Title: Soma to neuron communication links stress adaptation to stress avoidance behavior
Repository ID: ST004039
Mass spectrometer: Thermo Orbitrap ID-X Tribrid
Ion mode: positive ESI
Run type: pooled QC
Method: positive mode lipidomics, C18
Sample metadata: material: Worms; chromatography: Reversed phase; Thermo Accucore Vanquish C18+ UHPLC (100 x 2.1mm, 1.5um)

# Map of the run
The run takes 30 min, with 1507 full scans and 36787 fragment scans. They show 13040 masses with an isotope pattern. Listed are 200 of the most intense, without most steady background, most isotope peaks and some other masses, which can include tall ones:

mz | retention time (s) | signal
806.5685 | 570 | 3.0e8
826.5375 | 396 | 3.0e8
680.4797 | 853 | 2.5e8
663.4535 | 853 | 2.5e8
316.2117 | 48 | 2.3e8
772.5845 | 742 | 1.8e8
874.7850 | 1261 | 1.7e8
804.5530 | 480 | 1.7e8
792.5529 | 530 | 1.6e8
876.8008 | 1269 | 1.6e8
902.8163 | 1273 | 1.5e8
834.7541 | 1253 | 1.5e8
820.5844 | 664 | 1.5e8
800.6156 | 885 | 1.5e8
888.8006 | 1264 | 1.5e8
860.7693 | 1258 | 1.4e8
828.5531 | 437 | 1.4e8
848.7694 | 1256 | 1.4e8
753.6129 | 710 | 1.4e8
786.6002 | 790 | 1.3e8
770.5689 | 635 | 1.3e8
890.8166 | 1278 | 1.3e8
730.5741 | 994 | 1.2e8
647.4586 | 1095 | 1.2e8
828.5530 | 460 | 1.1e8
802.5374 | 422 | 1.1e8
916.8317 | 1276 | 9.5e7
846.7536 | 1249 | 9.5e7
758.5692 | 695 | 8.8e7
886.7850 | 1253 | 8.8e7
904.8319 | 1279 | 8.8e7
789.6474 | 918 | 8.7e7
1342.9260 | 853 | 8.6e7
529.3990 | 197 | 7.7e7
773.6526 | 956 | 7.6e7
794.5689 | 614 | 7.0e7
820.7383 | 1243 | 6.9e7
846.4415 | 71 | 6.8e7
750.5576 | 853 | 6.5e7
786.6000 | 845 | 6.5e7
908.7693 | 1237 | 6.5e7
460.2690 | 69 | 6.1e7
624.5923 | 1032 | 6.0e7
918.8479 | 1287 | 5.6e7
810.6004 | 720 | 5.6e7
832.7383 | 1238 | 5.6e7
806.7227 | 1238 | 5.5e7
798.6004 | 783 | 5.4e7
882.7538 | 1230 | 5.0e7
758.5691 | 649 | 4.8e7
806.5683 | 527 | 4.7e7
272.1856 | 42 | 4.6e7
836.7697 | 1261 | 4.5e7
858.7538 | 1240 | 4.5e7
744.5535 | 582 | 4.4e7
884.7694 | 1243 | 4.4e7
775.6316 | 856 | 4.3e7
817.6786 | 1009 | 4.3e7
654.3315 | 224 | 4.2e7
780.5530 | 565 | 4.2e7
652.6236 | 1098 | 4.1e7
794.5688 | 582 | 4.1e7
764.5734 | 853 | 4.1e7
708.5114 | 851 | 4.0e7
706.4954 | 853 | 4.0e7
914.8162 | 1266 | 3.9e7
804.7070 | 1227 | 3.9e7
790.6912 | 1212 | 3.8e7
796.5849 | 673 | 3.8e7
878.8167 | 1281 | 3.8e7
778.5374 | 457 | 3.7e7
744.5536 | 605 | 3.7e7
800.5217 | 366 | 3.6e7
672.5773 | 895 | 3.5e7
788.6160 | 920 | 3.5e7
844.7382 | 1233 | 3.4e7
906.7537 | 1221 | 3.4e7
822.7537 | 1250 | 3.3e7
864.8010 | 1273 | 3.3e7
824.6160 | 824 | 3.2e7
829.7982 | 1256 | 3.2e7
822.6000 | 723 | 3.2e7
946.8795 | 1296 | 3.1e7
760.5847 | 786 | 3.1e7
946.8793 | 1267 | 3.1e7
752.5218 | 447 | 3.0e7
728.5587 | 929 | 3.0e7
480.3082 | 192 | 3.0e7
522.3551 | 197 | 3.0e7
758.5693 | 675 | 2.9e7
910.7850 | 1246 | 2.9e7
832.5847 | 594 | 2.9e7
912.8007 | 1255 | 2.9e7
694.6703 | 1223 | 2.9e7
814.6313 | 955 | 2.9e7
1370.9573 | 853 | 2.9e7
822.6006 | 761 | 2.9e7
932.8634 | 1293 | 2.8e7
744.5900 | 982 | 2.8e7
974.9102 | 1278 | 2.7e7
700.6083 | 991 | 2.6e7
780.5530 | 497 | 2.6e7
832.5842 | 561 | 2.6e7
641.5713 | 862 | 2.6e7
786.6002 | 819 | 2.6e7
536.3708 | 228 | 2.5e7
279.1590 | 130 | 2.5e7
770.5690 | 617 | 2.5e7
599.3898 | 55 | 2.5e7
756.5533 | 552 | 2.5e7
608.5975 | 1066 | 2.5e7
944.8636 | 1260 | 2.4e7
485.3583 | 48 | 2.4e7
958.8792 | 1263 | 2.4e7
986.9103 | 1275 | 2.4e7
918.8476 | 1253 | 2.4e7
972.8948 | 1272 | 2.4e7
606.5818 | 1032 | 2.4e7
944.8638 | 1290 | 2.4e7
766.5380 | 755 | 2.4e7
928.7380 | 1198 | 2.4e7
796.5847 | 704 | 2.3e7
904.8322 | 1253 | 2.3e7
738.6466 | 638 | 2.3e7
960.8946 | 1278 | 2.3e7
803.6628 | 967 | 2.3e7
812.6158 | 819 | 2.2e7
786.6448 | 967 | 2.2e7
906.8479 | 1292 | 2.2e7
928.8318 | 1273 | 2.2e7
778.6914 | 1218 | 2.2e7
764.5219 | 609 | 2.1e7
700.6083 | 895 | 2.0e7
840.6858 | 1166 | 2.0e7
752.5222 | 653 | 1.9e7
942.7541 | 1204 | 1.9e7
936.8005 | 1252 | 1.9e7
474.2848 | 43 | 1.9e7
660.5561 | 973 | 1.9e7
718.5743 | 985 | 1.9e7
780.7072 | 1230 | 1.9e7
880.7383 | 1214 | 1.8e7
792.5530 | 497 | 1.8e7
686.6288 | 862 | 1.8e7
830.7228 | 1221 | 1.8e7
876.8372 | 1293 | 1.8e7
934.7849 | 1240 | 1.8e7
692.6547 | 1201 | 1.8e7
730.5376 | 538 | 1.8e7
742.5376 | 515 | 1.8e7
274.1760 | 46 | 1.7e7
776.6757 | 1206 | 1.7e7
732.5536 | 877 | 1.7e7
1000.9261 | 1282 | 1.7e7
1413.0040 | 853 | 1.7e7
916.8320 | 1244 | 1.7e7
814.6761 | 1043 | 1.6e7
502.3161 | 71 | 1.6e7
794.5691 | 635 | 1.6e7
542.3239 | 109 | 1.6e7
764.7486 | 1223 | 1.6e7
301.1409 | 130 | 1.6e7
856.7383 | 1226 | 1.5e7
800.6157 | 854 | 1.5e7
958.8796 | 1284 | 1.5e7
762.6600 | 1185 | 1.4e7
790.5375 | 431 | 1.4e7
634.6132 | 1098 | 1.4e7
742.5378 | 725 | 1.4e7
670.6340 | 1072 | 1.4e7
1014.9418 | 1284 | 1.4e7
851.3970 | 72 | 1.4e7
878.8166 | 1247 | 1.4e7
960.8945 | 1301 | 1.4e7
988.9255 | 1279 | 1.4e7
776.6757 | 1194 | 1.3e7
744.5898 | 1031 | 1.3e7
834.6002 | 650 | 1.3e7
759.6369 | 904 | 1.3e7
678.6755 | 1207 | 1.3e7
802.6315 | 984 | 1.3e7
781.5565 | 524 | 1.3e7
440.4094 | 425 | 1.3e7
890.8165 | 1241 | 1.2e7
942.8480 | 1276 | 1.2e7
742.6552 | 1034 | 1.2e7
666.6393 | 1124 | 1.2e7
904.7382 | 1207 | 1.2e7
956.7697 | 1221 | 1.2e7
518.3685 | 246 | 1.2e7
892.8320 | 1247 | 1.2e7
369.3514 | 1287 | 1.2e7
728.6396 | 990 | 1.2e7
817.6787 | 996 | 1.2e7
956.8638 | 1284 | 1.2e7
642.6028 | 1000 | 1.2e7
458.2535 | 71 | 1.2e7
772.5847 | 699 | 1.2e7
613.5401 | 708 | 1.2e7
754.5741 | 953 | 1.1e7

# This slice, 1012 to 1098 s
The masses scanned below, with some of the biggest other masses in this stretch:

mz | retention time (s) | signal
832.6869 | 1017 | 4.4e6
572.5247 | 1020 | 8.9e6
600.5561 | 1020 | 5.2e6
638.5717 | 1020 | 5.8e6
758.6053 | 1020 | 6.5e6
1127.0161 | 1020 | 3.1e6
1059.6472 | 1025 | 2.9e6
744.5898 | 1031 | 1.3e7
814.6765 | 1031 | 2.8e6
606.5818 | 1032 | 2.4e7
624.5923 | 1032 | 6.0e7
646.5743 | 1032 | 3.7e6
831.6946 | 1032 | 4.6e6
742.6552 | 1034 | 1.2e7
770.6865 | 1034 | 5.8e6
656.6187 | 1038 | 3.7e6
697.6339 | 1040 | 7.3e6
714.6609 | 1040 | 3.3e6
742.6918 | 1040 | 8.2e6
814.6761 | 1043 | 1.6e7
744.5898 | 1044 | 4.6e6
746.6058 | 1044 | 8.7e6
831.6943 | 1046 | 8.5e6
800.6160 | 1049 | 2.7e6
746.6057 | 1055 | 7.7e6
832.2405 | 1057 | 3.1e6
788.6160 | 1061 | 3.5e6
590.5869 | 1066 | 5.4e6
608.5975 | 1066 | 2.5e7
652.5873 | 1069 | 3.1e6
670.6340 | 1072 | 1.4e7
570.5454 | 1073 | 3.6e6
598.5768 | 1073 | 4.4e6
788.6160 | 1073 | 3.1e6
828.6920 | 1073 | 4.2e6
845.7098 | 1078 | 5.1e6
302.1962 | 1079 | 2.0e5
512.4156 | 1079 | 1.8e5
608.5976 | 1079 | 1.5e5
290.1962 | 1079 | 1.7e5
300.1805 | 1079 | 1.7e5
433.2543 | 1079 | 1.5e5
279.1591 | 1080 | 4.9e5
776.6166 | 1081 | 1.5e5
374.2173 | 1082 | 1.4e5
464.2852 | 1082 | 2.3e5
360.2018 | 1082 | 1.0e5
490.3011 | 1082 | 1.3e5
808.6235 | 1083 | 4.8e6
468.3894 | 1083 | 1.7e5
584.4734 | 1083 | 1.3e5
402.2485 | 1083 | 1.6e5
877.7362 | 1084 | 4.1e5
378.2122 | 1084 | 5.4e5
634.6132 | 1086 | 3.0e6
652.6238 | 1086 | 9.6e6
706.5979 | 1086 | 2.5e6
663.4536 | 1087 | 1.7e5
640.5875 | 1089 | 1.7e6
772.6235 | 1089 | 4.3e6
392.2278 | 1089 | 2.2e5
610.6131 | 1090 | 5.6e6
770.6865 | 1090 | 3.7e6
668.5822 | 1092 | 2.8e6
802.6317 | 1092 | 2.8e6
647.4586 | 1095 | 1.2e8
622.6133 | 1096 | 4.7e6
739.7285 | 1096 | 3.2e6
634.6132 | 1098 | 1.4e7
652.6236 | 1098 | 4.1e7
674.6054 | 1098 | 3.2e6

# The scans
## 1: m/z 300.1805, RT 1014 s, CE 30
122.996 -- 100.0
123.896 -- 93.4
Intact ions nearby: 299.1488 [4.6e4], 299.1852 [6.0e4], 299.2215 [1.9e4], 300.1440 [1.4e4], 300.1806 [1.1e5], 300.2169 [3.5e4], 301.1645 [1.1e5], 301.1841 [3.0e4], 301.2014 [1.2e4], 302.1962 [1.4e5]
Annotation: Ion formula C15H26NO5+; adduct and structure open. Another ion of the same compound would help confirm this.

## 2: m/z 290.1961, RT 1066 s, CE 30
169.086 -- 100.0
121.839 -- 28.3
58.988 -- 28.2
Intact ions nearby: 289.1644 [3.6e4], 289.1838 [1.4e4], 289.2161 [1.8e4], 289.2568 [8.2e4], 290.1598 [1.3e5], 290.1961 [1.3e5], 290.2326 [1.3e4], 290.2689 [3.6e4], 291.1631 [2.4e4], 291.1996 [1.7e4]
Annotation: Ion formula probably C14H28NO5+. A better scan would help confirm this. Some main peaks are unassigned, so the spectrum may be mixed. The spectrum may be mixed.

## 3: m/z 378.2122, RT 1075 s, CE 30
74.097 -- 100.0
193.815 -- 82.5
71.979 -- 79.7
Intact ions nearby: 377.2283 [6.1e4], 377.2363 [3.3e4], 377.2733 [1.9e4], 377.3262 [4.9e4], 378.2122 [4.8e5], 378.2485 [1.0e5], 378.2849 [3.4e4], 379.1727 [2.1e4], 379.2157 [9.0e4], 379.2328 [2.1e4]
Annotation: Ion formula probably C17H32NO8+. A better scan would help confirm this.

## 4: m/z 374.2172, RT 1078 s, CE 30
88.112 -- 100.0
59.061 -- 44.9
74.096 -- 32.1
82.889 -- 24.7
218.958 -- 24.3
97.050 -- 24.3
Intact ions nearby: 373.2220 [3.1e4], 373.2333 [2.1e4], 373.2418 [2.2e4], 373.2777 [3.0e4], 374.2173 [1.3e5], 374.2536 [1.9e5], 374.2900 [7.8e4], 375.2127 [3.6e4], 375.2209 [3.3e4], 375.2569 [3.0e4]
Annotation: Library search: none. No confident formula. Fragments with one fitting formula: 88.112 C5H14N+, 74.096 C4H12N+, 59.061 C2H7N2+. The spectrum may be mixed.

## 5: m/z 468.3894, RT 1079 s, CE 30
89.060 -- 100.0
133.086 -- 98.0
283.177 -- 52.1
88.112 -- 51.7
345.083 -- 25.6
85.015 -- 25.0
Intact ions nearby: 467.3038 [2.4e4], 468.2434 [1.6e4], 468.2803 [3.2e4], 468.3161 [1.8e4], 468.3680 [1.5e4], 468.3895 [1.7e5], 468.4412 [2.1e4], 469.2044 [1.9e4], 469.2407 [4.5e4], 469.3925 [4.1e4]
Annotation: Ion formula probably C24H54NO7+. Confidence 0.77. Likely class: Organooxygen compounds. The spectrum may be mixed.

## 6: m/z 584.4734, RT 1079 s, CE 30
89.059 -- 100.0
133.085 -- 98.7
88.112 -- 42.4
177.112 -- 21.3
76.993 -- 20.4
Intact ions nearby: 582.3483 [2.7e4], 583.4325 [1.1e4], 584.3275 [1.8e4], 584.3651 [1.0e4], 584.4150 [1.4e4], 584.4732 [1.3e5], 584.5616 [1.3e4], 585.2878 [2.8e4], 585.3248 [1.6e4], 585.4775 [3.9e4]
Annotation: Ion formula probably C30H66NO9+. Confidence 0.72.
Annotated peaks: 177.112 C8H17O4+ | 133.085 C6H13O3+ | 89.059 C4H9O2+

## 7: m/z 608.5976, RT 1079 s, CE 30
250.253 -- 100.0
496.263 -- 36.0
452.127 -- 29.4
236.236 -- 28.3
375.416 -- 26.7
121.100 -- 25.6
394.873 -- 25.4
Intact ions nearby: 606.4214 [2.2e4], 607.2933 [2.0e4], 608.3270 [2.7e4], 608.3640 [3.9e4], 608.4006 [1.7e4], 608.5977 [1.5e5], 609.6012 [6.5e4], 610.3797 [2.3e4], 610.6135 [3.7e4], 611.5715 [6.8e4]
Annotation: Ion formula C39H78NO3+; adduct and structure open.

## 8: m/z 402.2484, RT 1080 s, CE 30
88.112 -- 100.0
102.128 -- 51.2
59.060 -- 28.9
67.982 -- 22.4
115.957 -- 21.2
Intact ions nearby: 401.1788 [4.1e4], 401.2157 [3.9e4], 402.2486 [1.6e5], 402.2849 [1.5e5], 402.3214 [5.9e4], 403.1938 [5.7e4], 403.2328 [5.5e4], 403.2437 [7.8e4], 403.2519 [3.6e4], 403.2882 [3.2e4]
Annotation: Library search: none. No confident formula. Fragments with one fitting formula: 102.128 C6H16N+, 88.112 C5H14N+, 59.060 C2H7N2+. The spectrum may be mixed.

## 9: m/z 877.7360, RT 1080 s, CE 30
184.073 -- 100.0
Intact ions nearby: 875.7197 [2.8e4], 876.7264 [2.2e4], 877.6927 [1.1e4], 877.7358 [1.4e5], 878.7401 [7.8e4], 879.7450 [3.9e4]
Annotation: Ion formula probably C49H102N2O8P+. Confidence 0.65.
Annotated peaks: 184.073 C5H15NO4P+

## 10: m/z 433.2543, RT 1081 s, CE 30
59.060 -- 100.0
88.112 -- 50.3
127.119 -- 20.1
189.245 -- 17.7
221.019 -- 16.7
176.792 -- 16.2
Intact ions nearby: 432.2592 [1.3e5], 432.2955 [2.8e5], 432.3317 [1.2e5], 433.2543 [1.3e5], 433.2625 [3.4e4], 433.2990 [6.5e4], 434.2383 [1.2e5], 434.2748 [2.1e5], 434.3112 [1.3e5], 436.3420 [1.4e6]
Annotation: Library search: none. Candidate ion formulas, none certain: C20H37N2O8+ 0.58. Under C20H37N2O8+: peaks explained: 88.112 C5H14N+, 59.060 C2H7N2+. The spectrum may be mixed.

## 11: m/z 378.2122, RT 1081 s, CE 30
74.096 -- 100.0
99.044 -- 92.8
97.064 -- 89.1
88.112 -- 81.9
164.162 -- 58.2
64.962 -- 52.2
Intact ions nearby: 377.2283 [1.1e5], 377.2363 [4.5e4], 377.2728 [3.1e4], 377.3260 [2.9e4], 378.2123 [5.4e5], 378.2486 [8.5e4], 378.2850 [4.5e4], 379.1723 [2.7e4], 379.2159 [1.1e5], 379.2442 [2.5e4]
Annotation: Ion formula C17H32NO8+; adduct and structure open. A better scan would help confirm this. Confidence 0.94.
Annotated peaks: 99.044 C5H7O2+ | 97.064 C6H9O+

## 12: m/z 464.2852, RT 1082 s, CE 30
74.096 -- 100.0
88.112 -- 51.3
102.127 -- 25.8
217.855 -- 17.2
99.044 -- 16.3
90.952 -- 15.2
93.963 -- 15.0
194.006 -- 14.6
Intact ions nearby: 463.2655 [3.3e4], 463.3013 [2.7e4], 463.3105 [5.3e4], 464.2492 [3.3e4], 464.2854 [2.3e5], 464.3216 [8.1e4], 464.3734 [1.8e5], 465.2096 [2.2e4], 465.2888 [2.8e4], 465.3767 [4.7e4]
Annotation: Ion formula probably C22H42NO9+. Another ion of the same compound would help confirm this. Confidence 0.67. The spectrum may be mixed.
Annotated peaks: 102.127 C6H16N+ | 99.044 C5H7O2+ | 88.112 C5H14N+ | 74.096 C4H12N+

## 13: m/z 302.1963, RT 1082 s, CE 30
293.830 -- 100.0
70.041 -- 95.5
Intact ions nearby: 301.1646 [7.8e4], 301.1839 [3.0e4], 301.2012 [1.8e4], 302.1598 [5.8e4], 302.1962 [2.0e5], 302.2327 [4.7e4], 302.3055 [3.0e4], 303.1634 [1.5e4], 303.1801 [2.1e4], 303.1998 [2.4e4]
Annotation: Ion formula probably C15H28NO5+. A better scan would help confirm this.

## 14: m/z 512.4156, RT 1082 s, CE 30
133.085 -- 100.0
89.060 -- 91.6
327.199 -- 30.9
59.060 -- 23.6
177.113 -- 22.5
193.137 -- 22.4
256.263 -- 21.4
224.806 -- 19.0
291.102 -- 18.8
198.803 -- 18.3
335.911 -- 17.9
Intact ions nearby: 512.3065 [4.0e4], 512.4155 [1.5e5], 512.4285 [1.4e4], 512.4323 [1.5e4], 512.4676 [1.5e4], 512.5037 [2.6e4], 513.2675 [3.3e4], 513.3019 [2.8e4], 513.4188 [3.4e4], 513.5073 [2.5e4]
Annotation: Ion formula C26H58NO8+; adduct and structure open. Confidence 0.94. Likely class: Organooxygen compounds. A better scan would help confirm this.
Annotated peaks: 256.263 C16H34NO+ | 177.113 C8H17O4+ | 133.085 C6H13O3+ | 89.060 C4H9O2+

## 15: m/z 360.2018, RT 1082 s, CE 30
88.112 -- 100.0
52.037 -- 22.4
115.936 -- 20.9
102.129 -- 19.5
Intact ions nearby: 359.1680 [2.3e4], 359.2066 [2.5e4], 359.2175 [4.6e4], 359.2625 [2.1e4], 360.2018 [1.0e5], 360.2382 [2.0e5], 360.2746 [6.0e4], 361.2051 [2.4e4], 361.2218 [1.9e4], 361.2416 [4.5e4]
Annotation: Ion formula probably C17H30NO7+. Another ion of the same compound would help confirm this. Confidence 0.86. The spectrum may be mixed.
Annotated peaks: 88.112 C5H14N+

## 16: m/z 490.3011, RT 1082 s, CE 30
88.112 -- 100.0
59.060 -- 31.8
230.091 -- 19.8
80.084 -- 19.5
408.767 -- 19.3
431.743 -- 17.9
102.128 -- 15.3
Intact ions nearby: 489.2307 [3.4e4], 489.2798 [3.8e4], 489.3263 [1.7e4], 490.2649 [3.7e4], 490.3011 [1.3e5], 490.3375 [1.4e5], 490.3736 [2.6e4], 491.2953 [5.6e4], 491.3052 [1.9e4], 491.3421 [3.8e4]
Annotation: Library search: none. No confident formula. Fragments with one fitting formula: 102.128 C6H16N+, 88.112 C5H14N+, 59.060 C2H7N2+. The spectrum may be mixed.

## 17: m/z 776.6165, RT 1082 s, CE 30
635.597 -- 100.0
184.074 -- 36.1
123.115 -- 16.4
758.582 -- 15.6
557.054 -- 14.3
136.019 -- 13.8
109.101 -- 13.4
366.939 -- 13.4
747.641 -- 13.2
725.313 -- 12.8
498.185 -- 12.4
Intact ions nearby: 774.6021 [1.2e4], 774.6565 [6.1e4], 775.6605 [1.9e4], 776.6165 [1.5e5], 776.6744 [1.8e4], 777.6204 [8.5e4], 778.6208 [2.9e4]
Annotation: Ion formula probably C43H87NO8P+. Confidence 0.80. Likely class: Glycerophospholipids.
Annotated peaks: 635.597 C41H79O4+ | 184.074 C5H15NO4P+ | 109.101 C8H13+

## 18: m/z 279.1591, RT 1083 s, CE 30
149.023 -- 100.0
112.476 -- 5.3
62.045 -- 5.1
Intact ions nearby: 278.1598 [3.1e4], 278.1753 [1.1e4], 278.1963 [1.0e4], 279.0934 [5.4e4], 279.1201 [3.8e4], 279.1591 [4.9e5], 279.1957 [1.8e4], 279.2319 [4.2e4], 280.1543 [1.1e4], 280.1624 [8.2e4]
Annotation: Ion formula C16H23O4+; adduct and structure open. Confidence 0.98. Likely class: Benzene and substituted derivatives. A better scan would help confirm this.
Annotated peaks: 149.023 C8H5O3+
Ranked candidates for C16H22O4 [M+H]+: Dibutyl phthalate, CCCCOC(=O)c1ccccc1C(=O)OCCCC (23%) | Diisobutyl phthalate, CC(C)COC(=O)c1ccccc1C(=O)OCC(C)C (14%) | Octyl hydrogen phthalate, CCCCCCCCOC(=O)c1ccccc1C(=O)O (3%) | other (60%)

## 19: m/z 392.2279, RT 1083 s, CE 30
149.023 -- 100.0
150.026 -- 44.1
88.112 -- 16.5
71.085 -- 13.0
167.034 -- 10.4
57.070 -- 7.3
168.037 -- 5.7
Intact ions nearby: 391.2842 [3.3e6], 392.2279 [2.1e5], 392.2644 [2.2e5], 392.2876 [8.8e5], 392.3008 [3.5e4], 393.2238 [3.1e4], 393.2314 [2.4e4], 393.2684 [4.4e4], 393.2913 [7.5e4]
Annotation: Ion formula probably C18H34NO8+. Another ion of the same compound would help confirm this. Confidence 0.62. The spectrum may be mixed.
Annotated peaks: 167.034 C8H7O4+ | 149.023 C8H5O3+ | 88.112 C5H14N+ | 71.085 C5H11+ | 57.070 C4H9+

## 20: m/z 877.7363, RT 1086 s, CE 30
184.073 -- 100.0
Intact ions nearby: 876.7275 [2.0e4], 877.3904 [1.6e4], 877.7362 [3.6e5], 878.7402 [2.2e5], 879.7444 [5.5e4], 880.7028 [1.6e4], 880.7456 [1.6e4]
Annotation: Ion formula C49H102N2O8P+; adduct and structure open. Confidence 0.97.
Annotated peaks: 184.073 C5H15NO4P+

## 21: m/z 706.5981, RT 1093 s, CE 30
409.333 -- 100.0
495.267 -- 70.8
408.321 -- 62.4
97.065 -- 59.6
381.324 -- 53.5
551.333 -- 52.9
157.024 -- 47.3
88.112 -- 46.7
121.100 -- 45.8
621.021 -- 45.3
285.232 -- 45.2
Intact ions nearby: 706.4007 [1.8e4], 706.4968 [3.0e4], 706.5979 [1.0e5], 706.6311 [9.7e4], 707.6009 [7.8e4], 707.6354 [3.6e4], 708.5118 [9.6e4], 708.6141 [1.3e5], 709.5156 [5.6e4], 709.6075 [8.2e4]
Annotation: Ion formula probably C43H80NO6+. A better scan would help confirm this. The spectrum may be mixed.

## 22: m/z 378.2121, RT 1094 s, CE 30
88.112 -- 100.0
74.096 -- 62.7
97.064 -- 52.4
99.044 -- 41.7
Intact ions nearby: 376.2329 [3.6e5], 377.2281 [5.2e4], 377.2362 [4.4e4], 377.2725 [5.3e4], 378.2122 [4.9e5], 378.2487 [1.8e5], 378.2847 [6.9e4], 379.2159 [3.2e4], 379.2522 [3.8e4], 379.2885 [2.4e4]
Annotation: Ion formula probably C17H32NO8+. Confidence 0.81.
Annotated peaks: 99.044 C5H7O2+ | 97.064 C6H9O+ | 88.112 C5H14N+ | 74.096 C4H12N+

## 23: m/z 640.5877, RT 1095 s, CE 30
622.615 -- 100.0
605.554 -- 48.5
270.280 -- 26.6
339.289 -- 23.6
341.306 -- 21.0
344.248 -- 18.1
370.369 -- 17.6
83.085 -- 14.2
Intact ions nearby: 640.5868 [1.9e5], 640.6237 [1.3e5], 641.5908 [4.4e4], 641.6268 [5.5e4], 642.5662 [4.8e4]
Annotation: Ion formula C39H78NO5+; adduct and structure open.

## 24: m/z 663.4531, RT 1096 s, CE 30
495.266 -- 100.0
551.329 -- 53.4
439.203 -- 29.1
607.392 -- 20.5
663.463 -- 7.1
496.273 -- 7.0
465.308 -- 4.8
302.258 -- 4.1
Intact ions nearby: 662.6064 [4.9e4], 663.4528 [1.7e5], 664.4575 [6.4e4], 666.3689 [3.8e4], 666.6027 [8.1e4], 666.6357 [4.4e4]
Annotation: [M+H]+ of C42H63O4P, probably Tris(2,4-di-tert-butylphenyl)phosphate, CC(C)(C)c1ccc(OP(=O)(Oc2ccc(C(C)(C)C)cc2C(C)(C)C)Oc2ccc(C(C)(C)C)cc2C(C)(C)C)c(C(C)(C)C)c1. Confidence 0.82. Likely class: Organic phosphoric acids and derivatives.
Annotated peaks: 607.392 C38H56O4P+ | 551.329 C34H48O4P+ | 495.266 C30H40O4P+ | 439.203 C26H32O4P+
Ranked candidates for C42H63O4P [M+H]+: Tris(2,4-di-tert-butylphenyl)phosphate, CC(C)(C)c1ccc(OP(=O)(Oc2ccc(C(C)(C)C)cc2C(C)(C)C)Oc2ccc(C(C)(C)C)cc2C(C)(C)C)c(C(C)(C)C)c1 (82%) | other (18%)

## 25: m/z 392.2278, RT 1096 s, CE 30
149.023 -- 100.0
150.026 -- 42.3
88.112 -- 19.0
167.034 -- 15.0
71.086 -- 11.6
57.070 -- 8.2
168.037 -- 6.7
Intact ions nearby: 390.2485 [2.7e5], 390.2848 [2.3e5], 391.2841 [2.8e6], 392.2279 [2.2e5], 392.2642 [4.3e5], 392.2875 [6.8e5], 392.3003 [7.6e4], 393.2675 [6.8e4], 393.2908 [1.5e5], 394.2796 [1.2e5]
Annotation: Ion formula probably C18H34NO8+. Another ion of the same compound would help confirm this. Confidence 0.61. The spectrum may be mixed.
Annotated peaks: 167.034 C8H7O4+ | 149.023 C8H5O3+ | 88.112 C5H14N+ | 71.086 C5H11+ | 57.070 C4H9+

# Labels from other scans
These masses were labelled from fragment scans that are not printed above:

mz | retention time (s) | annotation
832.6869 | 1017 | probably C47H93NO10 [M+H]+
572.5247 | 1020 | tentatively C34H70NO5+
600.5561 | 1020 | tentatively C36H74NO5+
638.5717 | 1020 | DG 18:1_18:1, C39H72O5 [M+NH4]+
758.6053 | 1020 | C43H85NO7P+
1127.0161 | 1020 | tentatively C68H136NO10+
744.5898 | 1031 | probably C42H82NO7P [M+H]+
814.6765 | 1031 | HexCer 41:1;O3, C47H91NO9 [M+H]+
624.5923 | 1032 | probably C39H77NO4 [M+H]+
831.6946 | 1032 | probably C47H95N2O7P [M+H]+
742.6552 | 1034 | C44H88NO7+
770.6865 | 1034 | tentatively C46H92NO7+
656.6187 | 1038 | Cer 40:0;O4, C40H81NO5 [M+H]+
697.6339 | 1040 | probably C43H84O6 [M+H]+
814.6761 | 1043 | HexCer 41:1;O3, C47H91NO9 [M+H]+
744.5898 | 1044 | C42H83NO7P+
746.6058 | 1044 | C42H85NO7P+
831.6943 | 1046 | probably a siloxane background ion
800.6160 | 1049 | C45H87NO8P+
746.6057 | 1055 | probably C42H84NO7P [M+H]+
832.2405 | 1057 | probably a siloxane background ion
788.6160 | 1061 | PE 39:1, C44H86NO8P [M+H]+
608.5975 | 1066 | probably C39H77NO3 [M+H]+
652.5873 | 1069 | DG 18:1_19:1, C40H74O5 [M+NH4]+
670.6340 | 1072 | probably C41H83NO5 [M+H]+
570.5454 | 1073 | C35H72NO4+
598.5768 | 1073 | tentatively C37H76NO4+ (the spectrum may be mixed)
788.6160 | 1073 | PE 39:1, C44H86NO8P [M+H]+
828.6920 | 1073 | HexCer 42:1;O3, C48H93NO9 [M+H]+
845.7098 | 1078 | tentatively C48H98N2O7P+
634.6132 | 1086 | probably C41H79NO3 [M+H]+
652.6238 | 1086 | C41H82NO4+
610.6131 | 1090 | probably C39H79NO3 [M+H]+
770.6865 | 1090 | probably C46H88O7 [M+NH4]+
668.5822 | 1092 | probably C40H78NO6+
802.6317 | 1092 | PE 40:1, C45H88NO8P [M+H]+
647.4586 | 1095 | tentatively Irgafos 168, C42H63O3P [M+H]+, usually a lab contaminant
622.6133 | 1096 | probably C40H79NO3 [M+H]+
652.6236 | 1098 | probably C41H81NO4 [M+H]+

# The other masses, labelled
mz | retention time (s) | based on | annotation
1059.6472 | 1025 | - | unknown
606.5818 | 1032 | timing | probably [M+H-H2O]+ of the molecule that gives 624.5923 (C39H77NO4)
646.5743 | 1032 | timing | probably [M+Na]+ of the molecule that gives 624.5923 (C39H77NO4)
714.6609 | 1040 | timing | probably [M+NH4]+ of the molecule that gives 697.6339 (C43H84O6)
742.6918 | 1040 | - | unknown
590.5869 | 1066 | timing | probably [M+H-H2O]+ of the molecule that gives 608.5975 (C39H77NO3)
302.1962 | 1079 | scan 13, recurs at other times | tentatively C15H28NO5+ (perhaps background, or a peak's tail)
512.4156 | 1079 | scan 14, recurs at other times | probably C26H58NO8+ (perhaps background, or a peak's tail)
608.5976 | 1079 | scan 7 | probably C39H78NO3+
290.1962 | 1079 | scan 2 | tentatively C14H28NO5+ (the spectrum may be mixed)
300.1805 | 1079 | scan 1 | probably C15H26NO5+
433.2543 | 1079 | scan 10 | unknown
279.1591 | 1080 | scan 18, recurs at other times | probably C16H23O4+ (perhaps background, or a peak's tail)
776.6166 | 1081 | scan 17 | tentatively C43H87NO8P+
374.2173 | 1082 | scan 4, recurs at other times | unknown (perhaps background, or a peak's tail)
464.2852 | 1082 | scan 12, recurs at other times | tentatively C22H42NO9+ (the spectrum may be mixed) (perhaps background, or a peak's tail)
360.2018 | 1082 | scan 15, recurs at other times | tentatively C17H30NO7+ (the spectrum may be mixed) (perhaps background, or a peak's tail)
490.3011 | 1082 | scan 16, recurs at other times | unknown (perhaps background, or a peak's tail)
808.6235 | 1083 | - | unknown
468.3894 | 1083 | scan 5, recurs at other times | tentatively C24H54NO7+ (the spectrum may be mixed) (perhaps background, or a peak's tail)
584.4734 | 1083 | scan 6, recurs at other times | tentatively C30H66NO9+ (perhaps background, or a peak's tail)
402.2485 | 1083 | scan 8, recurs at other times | unknown (perhaps background, or a peak's tail)
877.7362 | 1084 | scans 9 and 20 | tentatively C49H102N2O8P+
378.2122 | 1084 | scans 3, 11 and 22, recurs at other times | tentatively C17H32NO8+ (perhaps background, or a peak's tail)
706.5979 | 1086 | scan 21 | tentatively C43H80NO6+ (the spectrum may be mixed)
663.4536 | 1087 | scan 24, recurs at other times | likely Tris(2,4-di-tert-butylphenyl)phosphate, C42H63O4P [M+H]+, usually a lab contaminant (perhaps background, or a peak's tail)
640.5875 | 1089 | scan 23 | probably C39H78NO5+
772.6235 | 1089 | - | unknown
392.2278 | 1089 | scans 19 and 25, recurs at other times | tentatively C18H34NO8+ (the spectrum may be mixed) (perhaps background, or a peak's tail)
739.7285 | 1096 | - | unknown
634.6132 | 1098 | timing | probably [M+H-H2O]+ of the molecule that gives 652.6236 (C41H81NO4)
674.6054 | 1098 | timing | probably [M+Na]+ of the molecule that gives 652.6236 (C41H81NO4)

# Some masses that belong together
- At 1032 s, 3 masses probably come from one molecule, C39H77NO4: 624.5923 [M+H]+, 646.5743 [M+Na]+ and 606.5818 [M+H-H2O]+.
- At 1040 s, 2 masses probably come from one molecule, C43H84O6: 697.6339 [M+H]+ and 714.6609 [M+NH4]+.
- At 1066 s, 2 masses probably come from one molecule, C39H77NO3: 608.5975 [M+H]+ and 590.5869 [M+H-H2O]+.
- At 1098 s, 3 masses probably come from one molecule, C41H81NO4: 652.6236 [M+H]+, 674.6054 [M+Na]+ and 634.6132 [M+H-H2O]+.